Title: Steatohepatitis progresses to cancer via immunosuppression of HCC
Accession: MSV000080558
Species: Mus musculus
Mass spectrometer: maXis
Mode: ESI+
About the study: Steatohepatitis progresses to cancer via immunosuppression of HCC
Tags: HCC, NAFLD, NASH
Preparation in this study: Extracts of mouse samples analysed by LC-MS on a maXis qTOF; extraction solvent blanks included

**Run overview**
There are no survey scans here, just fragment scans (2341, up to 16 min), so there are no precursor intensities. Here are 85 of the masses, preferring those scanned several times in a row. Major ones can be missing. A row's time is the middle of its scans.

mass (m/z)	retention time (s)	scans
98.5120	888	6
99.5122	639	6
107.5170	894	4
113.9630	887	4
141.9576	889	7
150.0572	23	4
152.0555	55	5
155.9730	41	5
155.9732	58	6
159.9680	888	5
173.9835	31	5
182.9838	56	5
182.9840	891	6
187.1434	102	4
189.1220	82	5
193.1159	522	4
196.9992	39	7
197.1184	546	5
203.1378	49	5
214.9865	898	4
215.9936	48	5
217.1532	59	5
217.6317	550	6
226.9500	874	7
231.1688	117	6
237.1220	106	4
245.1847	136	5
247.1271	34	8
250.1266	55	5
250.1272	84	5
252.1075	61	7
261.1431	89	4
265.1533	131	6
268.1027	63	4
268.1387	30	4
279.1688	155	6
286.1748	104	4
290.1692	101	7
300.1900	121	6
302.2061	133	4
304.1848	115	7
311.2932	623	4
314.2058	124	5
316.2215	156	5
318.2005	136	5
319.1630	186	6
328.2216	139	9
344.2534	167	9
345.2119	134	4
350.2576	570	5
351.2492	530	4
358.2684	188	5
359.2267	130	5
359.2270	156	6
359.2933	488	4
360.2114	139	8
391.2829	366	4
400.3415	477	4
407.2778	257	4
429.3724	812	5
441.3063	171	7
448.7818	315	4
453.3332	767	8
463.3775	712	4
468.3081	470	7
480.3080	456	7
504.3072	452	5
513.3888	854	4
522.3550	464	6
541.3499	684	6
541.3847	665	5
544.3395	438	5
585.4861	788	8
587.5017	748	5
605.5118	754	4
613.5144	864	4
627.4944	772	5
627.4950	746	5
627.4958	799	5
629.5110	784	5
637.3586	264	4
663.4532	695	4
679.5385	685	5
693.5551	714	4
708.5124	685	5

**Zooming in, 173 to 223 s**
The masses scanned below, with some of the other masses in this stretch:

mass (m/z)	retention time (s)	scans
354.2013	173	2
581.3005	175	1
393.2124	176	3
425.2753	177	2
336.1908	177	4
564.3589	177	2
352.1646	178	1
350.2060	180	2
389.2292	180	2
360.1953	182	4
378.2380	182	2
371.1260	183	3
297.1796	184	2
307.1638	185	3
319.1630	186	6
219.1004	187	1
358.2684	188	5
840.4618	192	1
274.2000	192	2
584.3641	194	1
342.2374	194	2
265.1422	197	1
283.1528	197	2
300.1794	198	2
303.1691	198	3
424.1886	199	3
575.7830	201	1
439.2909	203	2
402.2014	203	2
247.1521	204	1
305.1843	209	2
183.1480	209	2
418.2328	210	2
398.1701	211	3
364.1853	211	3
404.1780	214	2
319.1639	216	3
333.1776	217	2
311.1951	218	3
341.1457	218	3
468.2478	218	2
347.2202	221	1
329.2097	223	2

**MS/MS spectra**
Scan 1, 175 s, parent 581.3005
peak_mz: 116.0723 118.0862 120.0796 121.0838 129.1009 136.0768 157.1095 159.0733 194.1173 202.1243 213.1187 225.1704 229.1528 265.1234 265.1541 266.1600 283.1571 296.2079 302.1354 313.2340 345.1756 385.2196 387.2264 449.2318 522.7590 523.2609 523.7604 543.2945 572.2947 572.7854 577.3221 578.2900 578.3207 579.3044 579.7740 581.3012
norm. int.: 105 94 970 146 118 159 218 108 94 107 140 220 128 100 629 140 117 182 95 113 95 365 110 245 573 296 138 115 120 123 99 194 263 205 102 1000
Best ion formula, uncertain: C28H42N6NaO6+. This ion alone may not settle the call.
Fragment ions: 118.0862 C5H12NO2+ | 120.0796 C8H10N+ | 129.1009 C6H13N2O+ | 159.0733 C4H12N2NaO3+ | 194.1173 C11H16NO2+ | 202.1243 C5H17N5NaO2+ | 225.1704 C11H21N4O+ | 283.1571 C9H23N4O6+ | 543.2945 C27H39N6O6+ (loss of CH3Na) | 581.3012 C28H42N6NaO6+ precursor

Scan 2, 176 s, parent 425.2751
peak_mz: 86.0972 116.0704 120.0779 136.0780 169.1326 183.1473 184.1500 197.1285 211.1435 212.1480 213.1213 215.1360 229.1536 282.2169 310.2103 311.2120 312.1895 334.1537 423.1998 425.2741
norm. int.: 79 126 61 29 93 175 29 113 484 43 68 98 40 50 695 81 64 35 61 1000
Ion C21H37N4O5+, likely [M+H]+ of C21H36N4O5; structure open.
Fragment ions: 86.0972 C5H12N+ | 116.0704 C5H10NO2+ | 169.1326 C9H17N2O+ | 183.1473 C10H19N2O+ | 197.1285 C10H17N2O2+ | 211.1435 C11H19N2O2+ | 213.1213 C10H17N2O3+ | 215.1360 C10H19N2O3+ | 229.1536 C11H21N2O3+ | 310.2103 C16H28N3O3+ | 312.1895 C15H26N3O4+ | 425.2741 C21H37N4O5+ precursor
Ranked candidates for C21H36N4O5 [M+H]+: CC(C)CC(N)C(=O)N1CCCC1C(=O)NC(C(=O)N1CCCC1C(=O)O)C(C)C (in silico) 0.07 | CCC(C)C(N)C(=O)N1CCCC1C(=O)NC(C(=O)N1CCCC1C(=O)O)C(C)C (in silico) 0.05 | not listed 0.88

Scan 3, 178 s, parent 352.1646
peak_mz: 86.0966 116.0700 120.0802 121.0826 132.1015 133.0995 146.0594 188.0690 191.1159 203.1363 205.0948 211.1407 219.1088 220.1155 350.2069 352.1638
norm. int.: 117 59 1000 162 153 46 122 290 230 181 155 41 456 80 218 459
[M+H]+ of C20H21N3O3; probably H-phe-trp-oh, NC(Cc1ccccc1)C(=O)NC(Cc1c[nH]c2ccccc12)C(=O)O or a near isomer.
Fragment ions: 86.0966 C5H12N+ | 116.0700 C5H10NO2+ | 120.0802 C8H10N+ | 132.1015 C6H14NO2+ | 133.0995 C10H13+ | 146.0594 C9H8NO+ | 188.0690 C11H10NO2+ | 191.1159 C11H15N2O+ | 205.0948 C11H13N2O2+ | 352.1638 C20H22N3O3+ precursor

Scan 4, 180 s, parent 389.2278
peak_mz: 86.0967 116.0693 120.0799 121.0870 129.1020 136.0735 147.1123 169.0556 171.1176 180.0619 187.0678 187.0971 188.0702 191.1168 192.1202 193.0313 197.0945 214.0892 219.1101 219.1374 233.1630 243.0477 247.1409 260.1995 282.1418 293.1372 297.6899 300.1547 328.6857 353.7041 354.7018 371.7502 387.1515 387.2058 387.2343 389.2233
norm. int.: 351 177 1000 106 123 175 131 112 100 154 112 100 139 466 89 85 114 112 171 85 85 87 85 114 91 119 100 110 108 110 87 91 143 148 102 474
Best ion formula, uncertain: C18H33N2O7+. The call may need more than this one scan.
Fragment ions: 86.0967 C5H12N+ | 116.0693 C5H10NO2+ | 120.0799 C8H10N+ | 121.0870 C5H13O3+ | 129.1020 C6H13N2O+ | 136.0735 C8H10NO+ | 147.1123 C6H15N2O2+ | 171.1176 C13H15+ | 187.0971 C9H15O4+ | 188.0702 C11H10NO2+ | 191.1168 C11H15N2O+ | 193.0313 C6H9O7+ | 197.0945 C14H13O+ | 214.0892 C6H16NO7+ | 260.1995 C17H26NO+ | 293.1372 C16H21O5+ | 389.2233 C18H33N2O7+ precursor

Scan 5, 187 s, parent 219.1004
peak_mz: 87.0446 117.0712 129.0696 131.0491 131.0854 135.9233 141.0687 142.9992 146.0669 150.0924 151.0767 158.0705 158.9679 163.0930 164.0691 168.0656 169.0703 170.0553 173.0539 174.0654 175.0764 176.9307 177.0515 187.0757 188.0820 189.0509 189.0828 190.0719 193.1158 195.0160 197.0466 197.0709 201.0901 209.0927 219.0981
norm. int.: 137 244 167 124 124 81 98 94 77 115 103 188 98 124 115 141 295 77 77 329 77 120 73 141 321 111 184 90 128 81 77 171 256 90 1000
Best ion formula, uncertain: C13H15O3+.

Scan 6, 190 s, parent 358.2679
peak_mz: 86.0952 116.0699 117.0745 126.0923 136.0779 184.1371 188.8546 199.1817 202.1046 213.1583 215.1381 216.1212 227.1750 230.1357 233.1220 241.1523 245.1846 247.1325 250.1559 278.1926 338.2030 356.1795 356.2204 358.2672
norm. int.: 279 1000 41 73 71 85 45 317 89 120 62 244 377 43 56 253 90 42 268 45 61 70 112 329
Ion C18H36N3O4+, likely [M+H]+ of C18H35N3O4; structure open.
Fragment ions: 86.0952 C5H12N+ | 116.0699 C5H10NO2+ | 126.0923 C7H12NO+ | 202.1046 C9H16NO4+ | 213.1583 C11H21N2O2+ | 215.1381 C10H19N2O3+ | 216.1212 C10H18NO4+ | 227.1750 C12H23N2O2+ | 230.1357 C11H20NO4+ | 241.1523 C12H21N2O3+ | 245.1846 C12H25N2O3+ | 358.2672 C18H36N3O4+ precursor

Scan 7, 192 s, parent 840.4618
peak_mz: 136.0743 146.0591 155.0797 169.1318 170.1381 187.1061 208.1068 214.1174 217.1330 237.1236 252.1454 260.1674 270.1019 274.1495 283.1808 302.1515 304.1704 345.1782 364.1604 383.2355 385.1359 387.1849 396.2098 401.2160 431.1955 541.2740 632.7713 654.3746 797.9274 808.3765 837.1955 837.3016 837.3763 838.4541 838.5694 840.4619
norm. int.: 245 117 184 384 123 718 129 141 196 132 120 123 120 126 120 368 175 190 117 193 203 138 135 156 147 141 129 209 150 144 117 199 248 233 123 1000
Best ion formula, uncertain: C46H62N7O8+. This ion alone may not settle the call.
Fragment ions: 136.0743 C8H10NO+ | 146.0591 C9H8NO+ | 155.0797 C7H11N2O2+ | 169.1318 C9H17N2O+ | 187.1061 C8H15N2O3+ | 208.1068 C10H14N3O2+ | 214.1174 C9H16N3O3+ | 217.1330 C13H17N2O+ | 260.1674 C10H22N5O3+ | 274.1495 C10H20N5O4+ | 283.1808 C18H23N2O+ | 840.4619 C46H62N7O8+ precursor

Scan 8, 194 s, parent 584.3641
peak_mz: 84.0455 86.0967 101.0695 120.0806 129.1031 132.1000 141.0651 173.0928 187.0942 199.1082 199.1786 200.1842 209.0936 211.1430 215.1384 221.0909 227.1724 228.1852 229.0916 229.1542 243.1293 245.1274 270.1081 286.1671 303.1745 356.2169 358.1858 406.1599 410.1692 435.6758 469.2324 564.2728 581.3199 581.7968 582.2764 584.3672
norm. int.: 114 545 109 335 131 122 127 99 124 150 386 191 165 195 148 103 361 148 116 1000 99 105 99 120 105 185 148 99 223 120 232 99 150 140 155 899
By mass alone: 129.1031 C6H13N2O+, 120.0806 C8H10N+, 101.0695 C4H9N2O+, 86.0967 C5H12N+, 84.0455 C4H6NO+. Possible markers: 120.0806 (phenylalanine immonium), 86.0967 (leucine or isoleucine immonium).

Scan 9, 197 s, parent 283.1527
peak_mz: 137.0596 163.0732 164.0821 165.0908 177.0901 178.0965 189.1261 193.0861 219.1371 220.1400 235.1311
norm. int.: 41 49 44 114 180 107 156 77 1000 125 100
The ion is C15H23O5+.
Fragment ions: 137.0596 C8H9O2+ | 163.0732 C10H11O2+ | 165.0908 C10H13O2+ | 177.0901 C11H13O2+ | 189.1261 C13H17O+ (loss of C2H6O4) | 193.0861 C11H13O3+ (loss of C4H10O2) | 219.1371 C14H19O2+ (loss of CH2O2 + H2O) | 235.1311 C14H19O3+ (loss of CH4O2)

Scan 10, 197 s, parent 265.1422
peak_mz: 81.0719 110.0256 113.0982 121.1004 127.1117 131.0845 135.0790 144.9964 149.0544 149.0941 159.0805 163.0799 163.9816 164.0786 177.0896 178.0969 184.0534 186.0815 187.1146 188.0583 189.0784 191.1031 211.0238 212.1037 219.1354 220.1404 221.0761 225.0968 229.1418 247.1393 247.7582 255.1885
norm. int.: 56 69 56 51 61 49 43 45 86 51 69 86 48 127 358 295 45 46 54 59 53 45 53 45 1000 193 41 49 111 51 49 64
The ion is C15H21O4+.
Fragment ions: 121.1004 C9H13+ | 127.1117 C8H15O+ | 131.0845 C10H11+ | 135.0790 C9H11O+ | 149.0941 C10H13O+ | 159.0805 C11H11O+ | 177.0896 C11H13O2+ (loss of C4H8O2) | 219.1354 C14H19O2+ (loss of CH2O2)

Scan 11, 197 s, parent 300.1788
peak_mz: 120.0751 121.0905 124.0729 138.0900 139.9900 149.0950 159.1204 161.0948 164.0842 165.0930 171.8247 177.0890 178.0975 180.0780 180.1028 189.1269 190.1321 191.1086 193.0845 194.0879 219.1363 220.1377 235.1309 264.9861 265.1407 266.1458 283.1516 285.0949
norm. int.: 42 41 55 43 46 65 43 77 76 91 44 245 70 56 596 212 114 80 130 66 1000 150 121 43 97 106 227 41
The ion is C15H26NO5+.
Fragment ions: 149.0950 C10H13O+ | 161.0948 C11H13O+ | 180.1028 C10H14NO2+ | 189.1269 C13H17O+ | 219.1363 C14H19O2+ | 235.1309 C14H19O3+ | 265.1407 C15H21O4+ (loss of H2O + NH3) | 283.1516 C15H23O5+ (loss of NH3)

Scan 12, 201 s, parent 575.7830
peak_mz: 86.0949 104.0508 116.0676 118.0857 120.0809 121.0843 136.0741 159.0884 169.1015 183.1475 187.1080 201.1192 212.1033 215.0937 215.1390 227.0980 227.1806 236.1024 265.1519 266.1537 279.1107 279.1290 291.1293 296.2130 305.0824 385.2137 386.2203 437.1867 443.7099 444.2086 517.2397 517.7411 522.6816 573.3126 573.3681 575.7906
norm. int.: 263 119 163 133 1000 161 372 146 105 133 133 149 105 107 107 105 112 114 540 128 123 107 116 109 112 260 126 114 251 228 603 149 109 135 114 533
By mass alone: 118.0857 C5H12NO2+, 86.0949 C5H12N+. Possible markers: 86.0949 (leucine or isoleucine immonium).

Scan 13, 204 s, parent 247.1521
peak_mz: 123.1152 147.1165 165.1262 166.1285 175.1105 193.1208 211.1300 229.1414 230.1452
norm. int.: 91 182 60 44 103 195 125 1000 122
Ion C12H23O5+, likely [M+H]+ of C12H22O5; structure open.
Fragment ions: 123.1152 C9H15+ | 147.1165 C11H15+ | 165.1262 C11H17O+ | 175.1105 C12H15O+ | 193.1208 C12H17O2+ (loss of 3 H2O) | 211.1300 C12H19O3+ (loss of 2 H2O) | 229.1414 C12H21O4+ (loss of H2O)

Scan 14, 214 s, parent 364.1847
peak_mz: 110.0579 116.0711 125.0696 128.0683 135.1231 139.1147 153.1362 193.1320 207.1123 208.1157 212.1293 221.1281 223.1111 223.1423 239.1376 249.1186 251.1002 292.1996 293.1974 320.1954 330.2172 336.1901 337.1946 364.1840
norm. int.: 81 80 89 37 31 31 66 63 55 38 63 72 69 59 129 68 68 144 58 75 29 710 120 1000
The ion is C18H26N3O5+.
Fragment ions: 110.0579 C6H8NO+ | 116.0711 C5H10NO2+ | 125.0696 C6H9N2O+ | 128.0683 C6H10NO2+ | 153.1362 C9H17N2+ | 193.1320 C11H17N2O+ | 207.1123 C11H15N2O2+ | 208.1157 C8H18NO5+ | 221.1281 C12H17N2O2+ | 223.1111 C16H15O+ | 223.1423 C12H19N2O2+ | 239.1376 C12H19N2O3+ | 251.1002 C12H15N2O4+ | 292.1996 C16H26N3O2+ (loss of C2O3) | 320.1954 C17H26N3O3+ (loss of CO2) | 336.1901 C17H26N3O4+ (loss of CO) | 364.1840 C18H26N3O5+ precursor

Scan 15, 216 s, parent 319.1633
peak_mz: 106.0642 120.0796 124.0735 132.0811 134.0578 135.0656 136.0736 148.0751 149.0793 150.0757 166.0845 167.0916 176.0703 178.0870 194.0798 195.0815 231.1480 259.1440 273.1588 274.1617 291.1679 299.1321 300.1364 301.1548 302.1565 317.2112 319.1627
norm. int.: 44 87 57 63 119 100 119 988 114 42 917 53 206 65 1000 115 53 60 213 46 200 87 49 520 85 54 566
Ion C17H23N2O4+, likely [M+H]+ of C17H22N2O4; structure open.
Fragment ions: 106.0642 C7H8N+ | 120.0796 C8H10N+ | 124.0735 C7H10NO+ | 132.0811 C9H10N+ | 134.0578 C8H8NO+ | 135.0656 C5H11O4+ | 136.0736 C8H10NO+ | 148.0751 C9H10NO+ | 150.0757 C5H12NO4+ | 166.0845 C9H12NO2+ | 176.0703 C10H10NO2+ | 178.0870 C10H12NO2+ | 194.0798 C10H12NO3+ | 231.1480 C14H19N2O+ (loss of C3H4O3) | 259.1440 C15H19N2O2+ (loss of C2H4O2) | 273.1588 C16H21N2O2+ (loss of CH2O2) | 291.1679 C16H23N2O3+ (loss of CO) | 301.1548 C17H21N2O3+ (loss of H2O) | 319.1627 C17H23N2O4+ precursor

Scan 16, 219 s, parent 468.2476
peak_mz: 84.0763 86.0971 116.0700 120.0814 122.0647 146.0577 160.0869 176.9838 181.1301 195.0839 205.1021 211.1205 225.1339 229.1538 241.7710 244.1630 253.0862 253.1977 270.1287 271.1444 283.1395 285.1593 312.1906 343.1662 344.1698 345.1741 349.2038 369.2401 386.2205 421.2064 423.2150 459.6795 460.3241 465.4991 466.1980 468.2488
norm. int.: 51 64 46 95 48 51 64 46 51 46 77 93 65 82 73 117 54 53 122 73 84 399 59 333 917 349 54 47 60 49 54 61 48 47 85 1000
Candidate ion formulas, none certain: C26H34N3O5+, score 0.21. By mass alone: 86.0971 C5H12N+.

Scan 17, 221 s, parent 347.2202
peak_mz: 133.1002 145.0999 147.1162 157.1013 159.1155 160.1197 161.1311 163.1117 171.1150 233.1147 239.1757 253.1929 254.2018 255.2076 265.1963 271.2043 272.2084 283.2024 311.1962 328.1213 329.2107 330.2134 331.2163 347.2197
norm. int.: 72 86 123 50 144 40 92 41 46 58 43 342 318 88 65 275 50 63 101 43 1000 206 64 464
The ion is C21H31O4+.
Fragment ions: 133.1002 C10H13+ | 145.0999 C11H13+ | 147.1162 C11H15+ | 157.1013 C12H13+ | 159.1155 C12H15+ | 161.1311 C12H17+ | 163.1117 C11H15O+ | 171.1150 C13H15+ | 233.1147 C14H17O3+ | 239.1757 C18H23+ | 253.1929 C19H25+ (loss of C2H6O4) | 265.1963 C20H25+ | 271.2043 C19H27O+ (loss of C2H4O3) | 283.2024 C20H27O+ (loss of CH2O2 + H2O) | 311.1962 C21H27O2+ (loss of 2 H2O) | 329.2107 C21H29O3+ (loss of H2O) | 347.2197 C21H31O4+ precursor

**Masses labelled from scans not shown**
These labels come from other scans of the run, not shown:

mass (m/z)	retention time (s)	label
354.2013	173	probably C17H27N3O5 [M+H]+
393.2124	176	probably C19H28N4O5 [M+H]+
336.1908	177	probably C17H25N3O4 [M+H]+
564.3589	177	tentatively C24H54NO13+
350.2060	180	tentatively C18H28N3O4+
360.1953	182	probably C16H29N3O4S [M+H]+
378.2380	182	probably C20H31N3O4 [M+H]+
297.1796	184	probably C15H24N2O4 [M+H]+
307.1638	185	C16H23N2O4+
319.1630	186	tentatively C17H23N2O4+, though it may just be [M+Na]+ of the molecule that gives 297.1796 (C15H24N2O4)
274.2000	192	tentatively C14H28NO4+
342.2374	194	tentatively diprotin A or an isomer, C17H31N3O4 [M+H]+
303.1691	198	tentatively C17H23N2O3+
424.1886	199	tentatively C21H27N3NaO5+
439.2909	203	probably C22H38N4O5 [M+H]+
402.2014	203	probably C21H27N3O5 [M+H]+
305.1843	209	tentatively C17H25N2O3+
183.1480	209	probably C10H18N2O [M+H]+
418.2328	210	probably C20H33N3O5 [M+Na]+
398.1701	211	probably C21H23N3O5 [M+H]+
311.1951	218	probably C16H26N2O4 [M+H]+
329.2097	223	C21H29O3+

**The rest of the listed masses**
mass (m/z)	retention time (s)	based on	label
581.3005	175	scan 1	tentatively C28H42N6NaO6+
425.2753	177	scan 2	probably C21H36N4O5 [M+H]+
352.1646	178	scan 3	likely H-phe-trp-oh or an isomer, C20H21N3O3 [M+H]+
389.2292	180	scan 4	tentatively C18H33N2O7+
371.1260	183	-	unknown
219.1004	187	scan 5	tentatively C13H15O3+
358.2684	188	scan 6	probably C18H35N3O4 [M+H]+
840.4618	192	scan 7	tentatively C46H62N7O8+
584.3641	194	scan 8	unknown
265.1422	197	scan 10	C15H21O4+
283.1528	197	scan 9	C15H23O5+
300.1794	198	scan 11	C15H26NO5+
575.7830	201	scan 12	unknown
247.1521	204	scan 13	probably C12H22O5 [M+H]+
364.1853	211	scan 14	C18H26N3O5+
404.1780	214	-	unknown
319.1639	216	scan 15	probably C17H22N2O4 [M+H]+
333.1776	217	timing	probably [M+Na]+ of the molecule that gives 311.1951 (C16H26N2O4)
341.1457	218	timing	probably [M+Na]+ of the molecule that gives 319.1639 (C17H22N2O4)
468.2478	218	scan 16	unknown
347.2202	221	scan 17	C21H31O4+

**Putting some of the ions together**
- At 216 s, 2 masses probably come from one molecule, C17H22N2O4: 319.1639 [M+H]+ and 341.1457 [M+Na]+.
- At 218 s, 2 masses probably come from one molecule, C16H26N2O4: 311.1951 [M+H]+ and 333.1776 [M+Na]+.